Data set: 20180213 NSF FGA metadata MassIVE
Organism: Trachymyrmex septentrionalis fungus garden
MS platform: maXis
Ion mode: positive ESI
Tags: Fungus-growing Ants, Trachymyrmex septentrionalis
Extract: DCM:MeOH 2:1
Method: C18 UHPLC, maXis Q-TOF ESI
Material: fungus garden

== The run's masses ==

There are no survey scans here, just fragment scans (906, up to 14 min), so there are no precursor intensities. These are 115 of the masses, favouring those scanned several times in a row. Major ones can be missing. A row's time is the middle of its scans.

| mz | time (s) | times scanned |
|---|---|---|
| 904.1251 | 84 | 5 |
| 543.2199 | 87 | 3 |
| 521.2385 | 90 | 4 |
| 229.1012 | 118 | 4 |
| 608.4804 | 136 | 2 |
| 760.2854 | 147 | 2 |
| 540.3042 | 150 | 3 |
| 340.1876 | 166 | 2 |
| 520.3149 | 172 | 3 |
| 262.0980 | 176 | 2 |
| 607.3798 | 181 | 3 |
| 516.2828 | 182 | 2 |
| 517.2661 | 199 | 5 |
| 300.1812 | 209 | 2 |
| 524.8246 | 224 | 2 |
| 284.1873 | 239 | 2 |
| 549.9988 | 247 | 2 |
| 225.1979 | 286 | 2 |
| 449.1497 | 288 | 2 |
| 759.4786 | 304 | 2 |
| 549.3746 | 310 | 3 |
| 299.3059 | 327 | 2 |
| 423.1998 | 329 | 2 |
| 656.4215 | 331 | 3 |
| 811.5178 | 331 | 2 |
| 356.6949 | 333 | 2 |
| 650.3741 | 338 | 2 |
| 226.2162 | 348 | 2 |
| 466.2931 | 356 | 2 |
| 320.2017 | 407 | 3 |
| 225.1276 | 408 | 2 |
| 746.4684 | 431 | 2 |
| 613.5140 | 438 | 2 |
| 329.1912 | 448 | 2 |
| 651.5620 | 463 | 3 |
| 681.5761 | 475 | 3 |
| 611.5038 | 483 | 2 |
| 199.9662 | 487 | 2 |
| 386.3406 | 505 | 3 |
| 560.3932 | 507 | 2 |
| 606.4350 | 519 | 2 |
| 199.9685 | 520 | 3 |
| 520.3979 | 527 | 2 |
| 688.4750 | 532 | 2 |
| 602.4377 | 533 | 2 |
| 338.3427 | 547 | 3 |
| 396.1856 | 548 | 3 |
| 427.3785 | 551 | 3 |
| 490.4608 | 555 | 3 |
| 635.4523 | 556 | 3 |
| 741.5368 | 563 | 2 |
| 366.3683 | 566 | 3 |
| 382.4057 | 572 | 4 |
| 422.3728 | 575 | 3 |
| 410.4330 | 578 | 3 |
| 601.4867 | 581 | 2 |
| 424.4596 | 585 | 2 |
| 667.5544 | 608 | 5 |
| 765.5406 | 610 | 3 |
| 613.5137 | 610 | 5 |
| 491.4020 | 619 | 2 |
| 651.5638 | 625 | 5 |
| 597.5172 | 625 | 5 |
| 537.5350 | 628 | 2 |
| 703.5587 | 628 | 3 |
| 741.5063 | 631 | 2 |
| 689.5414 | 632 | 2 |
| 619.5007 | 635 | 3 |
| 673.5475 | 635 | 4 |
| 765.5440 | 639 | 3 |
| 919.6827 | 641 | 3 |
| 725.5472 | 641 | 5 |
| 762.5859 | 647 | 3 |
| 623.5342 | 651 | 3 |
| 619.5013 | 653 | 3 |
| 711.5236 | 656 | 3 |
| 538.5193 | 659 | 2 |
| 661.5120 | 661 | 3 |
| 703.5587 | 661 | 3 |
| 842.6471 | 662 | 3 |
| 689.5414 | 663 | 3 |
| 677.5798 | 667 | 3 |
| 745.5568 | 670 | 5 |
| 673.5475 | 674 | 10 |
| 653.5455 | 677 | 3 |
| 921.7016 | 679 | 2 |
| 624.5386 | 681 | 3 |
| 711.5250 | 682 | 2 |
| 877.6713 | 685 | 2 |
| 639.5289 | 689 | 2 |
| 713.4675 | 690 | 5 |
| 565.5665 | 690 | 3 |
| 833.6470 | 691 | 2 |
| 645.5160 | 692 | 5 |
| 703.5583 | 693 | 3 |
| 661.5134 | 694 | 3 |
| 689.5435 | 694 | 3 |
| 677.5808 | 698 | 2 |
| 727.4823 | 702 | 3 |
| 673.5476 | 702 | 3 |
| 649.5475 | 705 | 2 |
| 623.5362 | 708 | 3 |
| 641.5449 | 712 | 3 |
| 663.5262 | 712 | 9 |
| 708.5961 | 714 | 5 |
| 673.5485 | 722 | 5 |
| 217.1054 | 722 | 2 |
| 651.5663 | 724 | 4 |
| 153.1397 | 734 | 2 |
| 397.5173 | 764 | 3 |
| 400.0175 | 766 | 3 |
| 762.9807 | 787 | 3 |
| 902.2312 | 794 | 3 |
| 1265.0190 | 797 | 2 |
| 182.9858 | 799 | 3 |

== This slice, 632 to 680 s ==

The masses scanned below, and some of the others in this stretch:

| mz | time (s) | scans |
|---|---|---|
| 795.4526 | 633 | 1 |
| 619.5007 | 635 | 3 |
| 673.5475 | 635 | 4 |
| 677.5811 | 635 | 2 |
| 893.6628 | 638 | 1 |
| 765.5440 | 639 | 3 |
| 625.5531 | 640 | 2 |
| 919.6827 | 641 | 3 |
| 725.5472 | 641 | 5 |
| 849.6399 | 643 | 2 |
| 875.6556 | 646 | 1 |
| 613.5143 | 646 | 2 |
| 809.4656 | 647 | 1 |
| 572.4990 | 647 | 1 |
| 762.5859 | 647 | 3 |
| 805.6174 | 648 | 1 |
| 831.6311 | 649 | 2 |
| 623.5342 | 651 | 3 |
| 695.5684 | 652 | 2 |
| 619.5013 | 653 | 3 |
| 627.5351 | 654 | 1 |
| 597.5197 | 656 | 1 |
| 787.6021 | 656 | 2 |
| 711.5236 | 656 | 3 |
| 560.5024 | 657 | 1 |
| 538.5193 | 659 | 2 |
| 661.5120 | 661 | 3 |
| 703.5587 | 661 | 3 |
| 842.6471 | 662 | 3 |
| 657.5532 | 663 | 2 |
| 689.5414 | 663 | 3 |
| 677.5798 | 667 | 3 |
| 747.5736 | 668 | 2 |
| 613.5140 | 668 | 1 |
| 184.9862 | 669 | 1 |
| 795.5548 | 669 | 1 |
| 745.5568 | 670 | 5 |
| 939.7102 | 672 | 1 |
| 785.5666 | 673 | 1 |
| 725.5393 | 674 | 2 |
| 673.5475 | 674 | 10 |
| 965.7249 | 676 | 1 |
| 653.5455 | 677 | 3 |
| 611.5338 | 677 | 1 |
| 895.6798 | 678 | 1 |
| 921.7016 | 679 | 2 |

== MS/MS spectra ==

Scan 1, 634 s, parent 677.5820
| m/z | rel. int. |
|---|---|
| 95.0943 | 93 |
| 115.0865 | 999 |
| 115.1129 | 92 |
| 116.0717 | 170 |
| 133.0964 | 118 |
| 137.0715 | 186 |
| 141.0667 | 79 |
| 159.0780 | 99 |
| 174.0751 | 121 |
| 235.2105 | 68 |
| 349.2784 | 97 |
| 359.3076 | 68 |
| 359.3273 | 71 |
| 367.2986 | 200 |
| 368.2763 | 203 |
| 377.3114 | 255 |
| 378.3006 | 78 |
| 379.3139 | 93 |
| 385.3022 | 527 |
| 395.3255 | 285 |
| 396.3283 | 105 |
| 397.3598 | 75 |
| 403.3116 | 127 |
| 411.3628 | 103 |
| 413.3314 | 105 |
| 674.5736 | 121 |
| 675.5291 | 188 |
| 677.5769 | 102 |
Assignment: Low-mass fragments fit 116.0717 C5H10NO2+, 115.0865 C5H11N2O+.

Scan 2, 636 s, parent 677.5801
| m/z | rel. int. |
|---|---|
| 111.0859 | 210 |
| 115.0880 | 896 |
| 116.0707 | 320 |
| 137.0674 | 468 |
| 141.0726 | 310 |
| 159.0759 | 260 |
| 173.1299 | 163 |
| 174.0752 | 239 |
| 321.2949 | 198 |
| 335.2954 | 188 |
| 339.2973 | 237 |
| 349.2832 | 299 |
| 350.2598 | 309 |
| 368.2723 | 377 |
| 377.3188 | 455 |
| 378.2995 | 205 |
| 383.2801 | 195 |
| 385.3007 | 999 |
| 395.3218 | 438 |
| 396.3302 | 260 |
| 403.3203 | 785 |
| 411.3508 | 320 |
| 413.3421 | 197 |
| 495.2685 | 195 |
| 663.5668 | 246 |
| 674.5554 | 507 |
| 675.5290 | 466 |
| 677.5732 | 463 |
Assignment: Low-mass fragments fit 116.0707 C5H10NO2+.

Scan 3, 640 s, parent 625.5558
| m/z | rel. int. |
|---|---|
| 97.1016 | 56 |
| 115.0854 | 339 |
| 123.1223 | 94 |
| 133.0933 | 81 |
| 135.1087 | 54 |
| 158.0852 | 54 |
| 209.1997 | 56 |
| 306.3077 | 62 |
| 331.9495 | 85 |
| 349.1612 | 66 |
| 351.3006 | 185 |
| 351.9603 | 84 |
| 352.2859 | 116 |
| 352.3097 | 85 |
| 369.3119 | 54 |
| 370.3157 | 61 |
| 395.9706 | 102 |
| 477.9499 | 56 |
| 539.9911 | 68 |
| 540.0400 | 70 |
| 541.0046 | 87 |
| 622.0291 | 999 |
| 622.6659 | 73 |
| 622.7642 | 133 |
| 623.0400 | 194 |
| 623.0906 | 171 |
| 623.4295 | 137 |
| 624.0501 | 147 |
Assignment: Low-mass fragments fit 115.0854 C5H11N2O+, 97.1016 C7H13+.

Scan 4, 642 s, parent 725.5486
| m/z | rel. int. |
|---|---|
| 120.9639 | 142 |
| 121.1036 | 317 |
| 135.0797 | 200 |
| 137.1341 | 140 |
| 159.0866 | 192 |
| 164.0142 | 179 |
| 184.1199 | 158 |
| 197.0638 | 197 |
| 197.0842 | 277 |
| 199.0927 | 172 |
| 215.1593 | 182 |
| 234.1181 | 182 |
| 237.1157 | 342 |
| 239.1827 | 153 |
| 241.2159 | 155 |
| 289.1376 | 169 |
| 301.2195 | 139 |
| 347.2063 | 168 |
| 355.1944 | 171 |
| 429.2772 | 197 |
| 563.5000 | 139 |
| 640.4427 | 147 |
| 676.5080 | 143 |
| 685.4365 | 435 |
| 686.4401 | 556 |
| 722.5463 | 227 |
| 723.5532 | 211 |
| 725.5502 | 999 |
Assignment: Precursor loses C6H10O5 to 563.5000.

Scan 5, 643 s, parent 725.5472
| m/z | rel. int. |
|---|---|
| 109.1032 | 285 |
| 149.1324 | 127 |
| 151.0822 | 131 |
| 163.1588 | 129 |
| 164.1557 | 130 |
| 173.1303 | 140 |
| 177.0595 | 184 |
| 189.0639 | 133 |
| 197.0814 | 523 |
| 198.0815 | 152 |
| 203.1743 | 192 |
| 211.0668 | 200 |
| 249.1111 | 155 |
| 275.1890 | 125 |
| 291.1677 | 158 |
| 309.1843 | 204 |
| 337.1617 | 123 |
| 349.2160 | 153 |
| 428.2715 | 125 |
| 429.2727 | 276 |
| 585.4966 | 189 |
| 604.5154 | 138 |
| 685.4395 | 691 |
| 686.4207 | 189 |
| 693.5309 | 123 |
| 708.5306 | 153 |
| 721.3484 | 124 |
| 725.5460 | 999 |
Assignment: Low-mass fragments fit 149.1324 C11H17+.

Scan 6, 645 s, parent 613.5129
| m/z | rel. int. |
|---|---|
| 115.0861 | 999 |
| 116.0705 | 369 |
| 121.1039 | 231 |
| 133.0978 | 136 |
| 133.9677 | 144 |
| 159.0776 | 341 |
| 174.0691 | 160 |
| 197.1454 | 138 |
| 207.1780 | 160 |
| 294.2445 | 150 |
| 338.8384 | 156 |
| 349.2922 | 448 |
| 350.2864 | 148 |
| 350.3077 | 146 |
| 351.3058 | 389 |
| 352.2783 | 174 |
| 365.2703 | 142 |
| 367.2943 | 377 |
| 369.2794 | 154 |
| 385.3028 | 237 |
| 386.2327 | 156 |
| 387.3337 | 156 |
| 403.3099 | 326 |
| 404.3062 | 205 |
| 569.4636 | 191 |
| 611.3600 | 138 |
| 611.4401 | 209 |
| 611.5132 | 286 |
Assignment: Low-mass fragments fit 116.0705 C5H10NO2+, 115.0861 C5H11N2O+.

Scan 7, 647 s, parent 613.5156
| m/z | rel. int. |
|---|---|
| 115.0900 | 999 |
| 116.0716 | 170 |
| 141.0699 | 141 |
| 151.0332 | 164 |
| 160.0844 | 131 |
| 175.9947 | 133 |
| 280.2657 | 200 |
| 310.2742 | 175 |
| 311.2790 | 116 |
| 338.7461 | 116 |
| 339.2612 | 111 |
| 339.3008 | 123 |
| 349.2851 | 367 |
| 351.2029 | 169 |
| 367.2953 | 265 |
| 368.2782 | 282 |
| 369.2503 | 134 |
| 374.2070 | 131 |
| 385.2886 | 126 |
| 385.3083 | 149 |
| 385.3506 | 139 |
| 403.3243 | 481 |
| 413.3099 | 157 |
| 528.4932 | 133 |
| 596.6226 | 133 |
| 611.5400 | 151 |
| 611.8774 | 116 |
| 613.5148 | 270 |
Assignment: Low-mass fragments fit 141.0699 C11H9+, 116.0716 C5H10NO2+.

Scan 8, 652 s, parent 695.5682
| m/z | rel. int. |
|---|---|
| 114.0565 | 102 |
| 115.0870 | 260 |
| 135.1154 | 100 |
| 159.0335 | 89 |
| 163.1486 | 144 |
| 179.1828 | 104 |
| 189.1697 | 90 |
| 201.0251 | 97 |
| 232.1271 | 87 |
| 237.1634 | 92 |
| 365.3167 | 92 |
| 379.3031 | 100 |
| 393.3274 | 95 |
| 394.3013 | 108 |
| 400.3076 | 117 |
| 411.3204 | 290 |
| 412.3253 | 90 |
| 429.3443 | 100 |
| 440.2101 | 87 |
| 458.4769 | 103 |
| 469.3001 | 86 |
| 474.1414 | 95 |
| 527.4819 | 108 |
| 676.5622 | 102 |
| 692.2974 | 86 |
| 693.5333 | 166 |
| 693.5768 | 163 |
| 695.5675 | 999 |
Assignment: Low-mass fragments fit 163.1486 C12H19+, 115.0870 C5H11N2O+.

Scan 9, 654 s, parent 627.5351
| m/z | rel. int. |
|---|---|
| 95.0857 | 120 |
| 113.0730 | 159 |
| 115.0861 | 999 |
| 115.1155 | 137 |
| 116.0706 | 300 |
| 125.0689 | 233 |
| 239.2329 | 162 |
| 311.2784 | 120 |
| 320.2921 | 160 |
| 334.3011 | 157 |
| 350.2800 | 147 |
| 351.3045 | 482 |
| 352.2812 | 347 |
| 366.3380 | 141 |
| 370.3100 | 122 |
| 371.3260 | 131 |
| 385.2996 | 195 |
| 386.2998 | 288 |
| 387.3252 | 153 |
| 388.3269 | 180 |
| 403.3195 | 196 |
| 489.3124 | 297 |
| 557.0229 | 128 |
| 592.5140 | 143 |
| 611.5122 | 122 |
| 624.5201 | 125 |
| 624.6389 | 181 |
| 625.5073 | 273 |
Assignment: Low-mass fragments fit 116.0706 C5H10NO2+, 115.0861 C5H11N2O+, 95.0857 C7H11+.

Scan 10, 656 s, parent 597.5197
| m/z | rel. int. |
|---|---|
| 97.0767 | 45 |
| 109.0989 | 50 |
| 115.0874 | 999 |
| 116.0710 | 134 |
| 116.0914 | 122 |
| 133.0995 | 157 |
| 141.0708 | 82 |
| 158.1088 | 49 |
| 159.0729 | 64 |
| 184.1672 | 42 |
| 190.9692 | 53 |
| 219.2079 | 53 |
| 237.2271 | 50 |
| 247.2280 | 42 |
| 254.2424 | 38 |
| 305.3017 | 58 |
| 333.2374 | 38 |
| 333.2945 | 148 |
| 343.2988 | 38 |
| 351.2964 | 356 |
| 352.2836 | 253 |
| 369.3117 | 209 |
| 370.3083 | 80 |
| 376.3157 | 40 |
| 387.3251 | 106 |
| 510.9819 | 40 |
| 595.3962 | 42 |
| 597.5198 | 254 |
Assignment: Likely formula C35H68N2O5 ([M+H]+, ion C35H69N2O5+). Estimated probability 0.96. Class: Carboxylic acids and derivatives.
Ranked candidates for C35H68N2O5 [M+H]+: 0.16 CCCCCCCCCCCCCC(=O)OC(CCCCCCCCCCCCC)CC(=O)NC(CCCN)C(=O)O (in silico); 0.84 none of these
Peak assignments: 97.0767 = C5H9N2+; 115.0874 = C5H11N2O+; 116.0710 = C5H10NO2+; 133.0995 = C10H13+; 141.0708 = C11H9+; 219.2079 = C11H27N2O2+; 247.2280 = C14H31O3+; 352.2836 = C21H38NO3+; 369.3117 = C21H41N2O3+; 597.5198 = C35H69N2O5+ (precursor)

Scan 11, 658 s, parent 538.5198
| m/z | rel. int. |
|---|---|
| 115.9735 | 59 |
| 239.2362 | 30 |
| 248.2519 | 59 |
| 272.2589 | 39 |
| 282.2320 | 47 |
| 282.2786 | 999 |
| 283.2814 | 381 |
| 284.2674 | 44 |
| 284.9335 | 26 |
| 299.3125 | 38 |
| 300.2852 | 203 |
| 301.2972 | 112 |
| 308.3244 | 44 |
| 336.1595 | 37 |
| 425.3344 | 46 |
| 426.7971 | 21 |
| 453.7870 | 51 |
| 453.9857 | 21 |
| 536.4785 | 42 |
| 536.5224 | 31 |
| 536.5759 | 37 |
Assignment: A weak lead: Cer 34:1;O2, C34H67NO3, [M+H]+. This scan alone may not settle the call. Estimated probability 0.51.
Peak assignments: 282.2786 = C18H36NO+

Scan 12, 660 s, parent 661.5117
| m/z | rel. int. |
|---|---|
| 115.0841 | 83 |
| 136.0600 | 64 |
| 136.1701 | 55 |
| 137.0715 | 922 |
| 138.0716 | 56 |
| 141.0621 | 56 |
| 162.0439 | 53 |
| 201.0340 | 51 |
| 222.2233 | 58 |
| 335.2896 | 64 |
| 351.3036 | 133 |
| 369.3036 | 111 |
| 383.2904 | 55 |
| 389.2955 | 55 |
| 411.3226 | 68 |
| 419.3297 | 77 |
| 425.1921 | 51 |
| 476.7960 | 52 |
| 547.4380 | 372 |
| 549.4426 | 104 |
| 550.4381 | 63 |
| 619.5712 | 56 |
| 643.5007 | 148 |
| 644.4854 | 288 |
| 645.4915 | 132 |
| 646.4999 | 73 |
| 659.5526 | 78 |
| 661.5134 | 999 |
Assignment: Precursor loses NH3 to 644.4854, H2O to 643.5007.

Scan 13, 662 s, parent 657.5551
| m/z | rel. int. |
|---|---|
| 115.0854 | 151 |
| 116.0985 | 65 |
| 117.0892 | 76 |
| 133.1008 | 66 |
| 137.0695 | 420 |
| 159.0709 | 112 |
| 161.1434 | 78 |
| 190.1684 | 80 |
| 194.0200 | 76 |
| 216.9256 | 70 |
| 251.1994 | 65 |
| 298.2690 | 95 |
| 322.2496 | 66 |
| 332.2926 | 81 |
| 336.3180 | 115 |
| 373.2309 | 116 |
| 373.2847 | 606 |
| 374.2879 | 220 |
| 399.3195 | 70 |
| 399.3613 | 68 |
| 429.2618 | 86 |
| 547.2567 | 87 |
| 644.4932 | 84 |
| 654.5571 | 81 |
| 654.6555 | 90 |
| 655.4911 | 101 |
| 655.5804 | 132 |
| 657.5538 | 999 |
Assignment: Low-mass fragments fit 133.1008 C10H13+, 115.0854 C5H11N2O+.

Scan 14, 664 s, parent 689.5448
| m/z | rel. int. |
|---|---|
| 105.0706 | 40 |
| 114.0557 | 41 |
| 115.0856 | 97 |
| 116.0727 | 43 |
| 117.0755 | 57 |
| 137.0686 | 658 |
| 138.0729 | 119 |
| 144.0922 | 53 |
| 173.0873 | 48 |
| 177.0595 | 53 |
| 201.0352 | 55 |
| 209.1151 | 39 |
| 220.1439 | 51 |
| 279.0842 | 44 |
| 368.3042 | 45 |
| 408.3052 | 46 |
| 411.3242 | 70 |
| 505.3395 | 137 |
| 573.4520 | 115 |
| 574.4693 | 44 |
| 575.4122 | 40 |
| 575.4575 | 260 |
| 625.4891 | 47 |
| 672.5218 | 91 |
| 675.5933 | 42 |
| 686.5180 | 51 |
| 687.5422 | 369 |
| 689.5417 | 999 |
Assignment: Precursor loses NH3 to 672.5218. Low-mass fragments fit 115.0856 C5H11N2O+, 114.0557 C5H8NO2+, 105.0706 C8H9+.

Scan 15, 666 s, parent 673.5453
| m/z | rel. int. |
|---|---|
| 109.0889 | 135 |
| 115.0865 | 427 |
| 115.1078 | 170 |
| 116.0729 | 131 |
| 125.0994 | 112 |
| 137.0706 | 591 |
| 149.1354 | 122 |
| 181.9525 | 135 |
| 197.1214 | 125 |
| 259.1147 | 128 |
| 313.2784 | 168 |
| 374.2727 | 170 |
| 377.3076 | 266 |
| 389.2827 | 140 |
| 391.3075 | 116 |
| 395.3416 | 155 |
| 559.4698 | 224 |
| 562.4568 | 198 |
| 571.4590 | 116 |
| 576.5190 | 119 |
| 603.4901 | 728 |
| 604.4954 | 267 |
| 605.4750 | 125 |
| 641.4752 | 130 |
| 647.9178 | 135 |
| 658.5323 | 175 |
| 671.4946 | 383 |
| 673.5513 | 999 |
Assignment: Low-mass fragments fit 115.0865 C5H11N2O+.

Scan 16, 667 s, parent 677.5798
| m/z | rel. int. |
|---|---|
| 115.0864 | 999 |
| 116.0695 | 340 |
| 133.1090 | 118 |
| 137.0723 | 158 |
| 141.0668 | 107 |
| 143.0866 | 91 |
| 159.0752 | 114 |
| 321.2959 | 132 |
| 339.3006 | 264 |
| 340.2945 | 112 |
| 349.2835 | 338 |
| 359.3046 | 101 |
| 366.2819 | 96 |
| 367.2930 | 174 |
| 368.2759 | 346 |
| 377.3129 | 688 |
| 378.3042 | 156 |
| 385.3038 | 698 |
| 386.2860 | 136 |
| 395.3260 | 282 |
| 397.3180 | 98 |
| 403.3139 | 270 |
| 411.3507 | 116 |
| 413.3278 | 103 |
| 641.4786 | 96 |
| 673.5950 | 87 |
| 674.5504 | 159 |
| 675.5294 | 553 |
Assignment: Low-mass fragments fit 116.0695 C5H10NO2+, 115.0864 C5H11N2O+.

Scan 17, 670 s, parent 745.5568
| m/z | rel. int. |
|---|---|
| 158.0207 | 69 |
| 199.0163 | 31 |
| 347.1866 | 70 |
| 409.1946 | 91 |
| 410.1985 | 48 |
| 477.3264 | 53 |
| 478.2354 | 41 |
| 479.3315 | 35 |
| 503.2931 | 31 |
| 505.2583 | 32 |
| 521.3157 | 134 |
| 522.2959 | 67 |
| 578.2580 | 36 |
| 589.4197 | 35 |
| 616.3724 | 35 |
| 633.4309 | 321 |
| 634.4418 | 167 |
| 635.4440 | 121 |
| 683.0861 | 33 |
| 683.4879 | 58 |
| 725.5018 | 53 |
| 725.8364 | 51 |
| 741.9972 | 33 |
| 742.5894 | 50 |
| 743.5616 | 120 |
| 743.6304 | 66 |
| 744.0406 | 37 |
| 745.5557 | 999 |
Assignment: Tentative composition C45H77O8+. This scan alone may not settle the call.

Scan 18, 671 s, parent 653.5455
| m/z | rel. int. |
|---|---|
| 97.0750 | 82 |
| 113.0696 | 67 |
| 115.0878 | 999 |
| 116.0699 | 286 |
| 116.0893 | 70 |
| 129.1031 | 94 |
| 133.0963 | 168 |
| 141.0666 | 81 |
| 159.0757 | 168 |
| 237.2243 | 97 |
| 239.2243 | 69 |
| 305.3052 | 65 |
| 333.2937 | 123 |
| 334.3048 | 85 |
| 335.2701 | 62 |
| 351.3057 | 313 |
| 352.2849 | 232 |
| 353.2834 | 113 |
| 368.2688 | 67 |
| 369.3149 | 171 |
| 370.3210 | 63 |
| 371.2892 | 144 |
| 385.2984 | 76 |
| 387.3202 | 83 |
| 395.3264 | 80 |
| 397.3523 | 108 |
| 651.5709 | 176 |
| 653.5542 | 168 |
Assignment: Low-mass fragments fit 133.0963 C5H13N2O2+, 129.1031 C6H13N2O+, 116.0699 C5H10NO2+.

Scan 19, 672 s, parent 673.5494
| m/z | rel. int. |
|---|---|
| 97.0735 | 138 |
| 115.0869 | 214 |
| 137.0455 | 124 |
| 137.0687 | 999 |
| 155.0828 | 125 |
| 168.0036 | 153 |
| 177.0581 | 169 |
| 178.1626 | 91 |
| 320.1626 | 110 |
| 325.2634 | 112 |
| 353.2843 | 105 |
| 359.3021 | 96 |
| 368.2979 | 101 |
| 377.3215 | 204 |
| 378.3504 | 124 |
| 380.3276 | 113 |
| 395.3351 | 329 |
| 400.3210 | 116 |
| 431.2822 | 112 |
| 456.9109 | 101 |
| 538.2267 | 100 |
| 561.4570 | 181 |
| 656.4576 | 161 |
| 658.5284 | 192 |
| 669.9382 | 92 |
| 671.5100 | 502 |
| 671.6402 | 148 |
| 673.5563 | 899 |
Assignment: Low-mass fragments fit 115.0869 C5H11N2O+.

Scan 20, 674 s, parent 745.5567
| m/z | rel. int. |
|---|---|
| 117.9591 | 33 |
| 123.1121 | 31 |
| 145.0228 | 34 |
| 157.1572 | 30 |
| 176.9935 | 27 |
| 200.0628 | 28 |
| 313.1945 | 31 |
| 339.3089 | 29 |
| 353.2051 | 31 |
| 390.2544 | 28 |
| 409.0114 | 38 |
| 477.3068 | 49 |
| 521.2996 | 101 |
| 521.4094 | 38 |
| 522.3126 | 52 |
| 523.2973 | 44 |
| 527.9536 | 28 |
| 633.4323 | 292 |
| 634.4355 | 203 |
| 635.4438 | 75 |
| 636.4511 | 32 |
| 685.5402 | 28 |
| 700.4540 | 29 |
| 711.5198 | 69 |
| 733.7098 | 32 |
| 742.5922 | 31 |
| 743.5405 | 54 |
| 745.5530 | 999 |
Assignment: Tentative composition C45H77O8+. This scan alone may not settle the call.

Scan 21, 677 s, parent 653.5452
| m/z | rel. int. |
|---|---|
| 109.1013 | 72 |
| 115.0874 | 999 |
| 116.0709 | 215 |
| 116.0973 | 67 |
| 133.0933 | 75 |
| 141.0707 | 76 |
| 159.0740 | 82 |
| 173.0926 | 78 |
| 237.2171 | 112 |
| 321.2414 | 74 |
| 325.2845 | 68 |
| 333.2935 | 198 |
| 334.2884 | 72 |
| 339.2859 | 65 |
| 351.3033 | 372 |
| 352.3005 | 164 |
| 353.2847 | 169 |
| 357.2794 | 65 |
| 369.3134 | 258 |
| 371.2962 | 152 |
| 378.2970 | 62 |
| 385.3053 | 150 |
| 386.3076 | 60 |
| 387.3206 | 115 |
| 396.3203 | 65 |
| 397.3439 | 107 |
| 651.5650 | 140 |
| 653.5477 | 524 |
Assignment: Low-mass fragments fit 141.0707 C11H9+, 116.0709 C5H10NO2+, 115.0874 C5H11N2O+, 109.1013 C8H13+.

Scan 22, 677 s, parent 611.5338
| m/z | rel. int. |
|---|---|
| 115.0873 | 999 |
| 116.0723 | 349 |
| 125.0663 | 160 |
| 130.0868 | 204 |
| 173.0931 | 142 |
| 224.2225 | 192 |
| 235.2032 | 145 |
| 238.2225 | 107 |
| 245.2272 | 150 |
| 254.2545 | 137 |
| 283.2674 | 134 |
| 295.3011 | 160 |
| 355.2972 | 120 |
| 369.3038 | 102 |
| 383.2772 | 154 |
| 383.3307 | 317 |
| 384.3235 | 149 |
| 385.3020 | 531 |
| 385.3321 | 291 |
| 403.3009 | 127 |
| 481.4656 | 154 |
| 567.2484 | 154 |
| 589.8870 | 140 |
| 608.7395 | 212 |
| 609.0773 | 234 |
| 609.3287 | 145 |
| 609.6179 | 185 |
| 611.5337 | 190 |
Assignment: Tentative composition C36H71N2O5+. Estimated probability 0.58.
Ranked candidates for C36H70N2O5 [M+H]+: 0.14 CCCCCCCCCCCCCC(=O)OC(CCCCCCCC)CCCCCCCC(=O)NC(CCCN)C(=O)O; 0.05 CCCCCCCCCCCCCCCC(=O)OC(CCCCCCC)CCCCCCC(=O)NC(CCCN)C(=O)O; 0.81 none of these
Peak assignments: 115.0873 = C5H11N2O+; 130.0868 = C6H12NO2+; 173.0931 = C7H13N2O3+; 235.2032 = C16H27O+; 245.2272 = C18H29+; 295.3011 = C20H39O+; 355.2972 = C20H39N2O3+; 383.2772 = C22H39O5+; 385.3020 = C21H41N2O4+; 385.3321 = C23H45O4+; 611.5337 = C36H71N2O5+ (precursor)

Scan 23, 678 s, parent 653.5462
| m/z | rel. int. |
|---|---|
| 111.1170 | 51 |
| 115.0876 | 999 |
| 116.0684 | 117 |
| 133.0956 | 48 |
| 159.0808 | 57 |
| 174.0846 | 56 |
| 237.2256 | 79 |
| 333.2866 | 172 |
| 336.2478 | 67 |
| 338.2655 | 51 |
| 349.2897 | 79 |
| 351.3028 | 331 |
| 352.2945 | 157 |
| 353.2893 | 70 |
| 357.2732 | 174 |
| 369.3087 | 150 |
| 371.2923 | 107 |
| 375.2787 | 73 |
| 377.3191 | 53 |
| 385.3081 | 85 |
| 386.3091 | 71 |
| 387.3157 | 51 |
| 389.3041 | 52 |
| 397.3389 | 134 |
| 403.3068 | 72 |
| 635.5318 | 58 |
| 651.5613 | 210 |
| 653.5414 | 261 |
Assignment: Tentative composition C38H73N2O6+. Estimated probability 0.58.
Peak assignments: 111.1170 = C8H15+; 115.0876 = C5H11N2O+; 133.0956 = C5H13N2O2+; 159.0808 = C11H11O+; 338.2655 = C20H36NO3+; 349.2897 = C26H37+; 357.2732 = C19H37N2O4+; 369.3087 = C21H41N2O3+; 371.2923 = C20H39N2O4+; 385.3081 = C21H41N2O4+; 397.3389 = C23H45N2O3+; 403.3068 = C22H43O6+; 635.5318 = C38H71N2O5+ loss of H2O; 653.5414 = C38H73N2O6+ (precursor)

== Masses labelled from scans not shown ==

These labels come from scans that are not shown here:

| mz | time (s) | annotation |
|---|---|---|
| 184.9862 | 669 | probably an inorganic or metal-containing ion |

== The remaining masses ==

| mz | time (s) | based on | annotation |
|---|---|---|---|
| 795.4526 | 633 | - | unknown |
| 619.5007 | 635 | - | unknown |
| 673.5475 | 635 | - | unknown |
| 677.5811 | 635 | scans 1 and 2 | unknown |
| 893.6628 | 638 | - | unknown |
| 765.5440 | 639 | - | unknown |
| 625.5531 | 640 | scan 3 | unknown |
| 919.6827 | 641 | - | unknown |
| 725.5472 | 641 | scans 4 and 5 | unknown |
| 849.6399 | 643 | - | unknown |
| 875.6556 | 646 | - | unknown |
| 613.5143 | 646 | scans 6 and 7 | unknown |
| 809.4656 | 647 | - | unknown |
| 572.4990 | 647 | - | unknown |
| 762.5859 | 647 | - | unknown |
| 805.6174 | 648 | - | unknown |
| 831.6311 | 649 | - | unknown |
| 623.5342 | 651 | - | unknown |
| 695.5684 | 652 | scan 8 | unknown |
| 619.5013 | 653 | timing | probably [M+Na]+ of the molecule that gives 597.5197 (C35H68N2O5) |
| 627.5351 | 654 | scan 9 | unknown |
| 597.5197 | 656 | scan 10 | probably C35H68N2O5 [M+H]+ |
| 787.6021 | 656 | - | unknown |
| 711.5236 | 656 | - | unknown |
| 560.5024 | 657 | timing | probably [M+Na]+ of the molecule that gives 538.5193 (tentatively Cer 34:1;O2) |
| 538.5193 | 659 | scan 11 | tentatively Cer 34:1;O2, C34H67NO3 [M+H]+ |
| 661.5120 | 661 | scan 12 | unknown |
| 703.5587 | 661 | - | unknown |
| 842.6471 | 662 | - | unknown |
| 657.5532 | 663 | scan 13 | unknown |
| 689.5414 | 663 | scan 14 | unknown |
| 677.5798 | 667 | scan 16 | unknown |
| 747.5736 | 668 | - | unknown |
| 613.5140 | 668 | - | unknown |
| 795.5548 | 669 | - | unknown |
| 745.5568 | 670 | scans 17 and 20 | tentatively C45H77O8+ |
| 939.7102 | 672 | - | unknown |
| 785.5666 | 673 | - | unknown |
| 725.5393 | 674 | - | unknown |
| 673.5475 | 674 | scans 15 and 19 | unknown |
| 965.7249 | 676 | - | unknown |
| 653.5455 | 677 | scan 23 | tentatively C38H73N2O6+ |
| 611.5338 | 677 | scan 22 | tentatively C36H71N2O5+ |
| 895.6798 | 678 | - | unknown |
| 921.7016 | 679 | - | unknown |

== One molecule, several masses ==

- At 656 s, 2 masses probably come from one molecule, C35H68N2O5: 597.5197 [M+H]+ and 619.5013 [M+Na]+.
- At 659 s, 2 masses probably come from one molecule, tentatively Cer 34:1;O2 (C34H67NO3): 538.5193 [M+H]+ and 560.5024 [M+Na]+.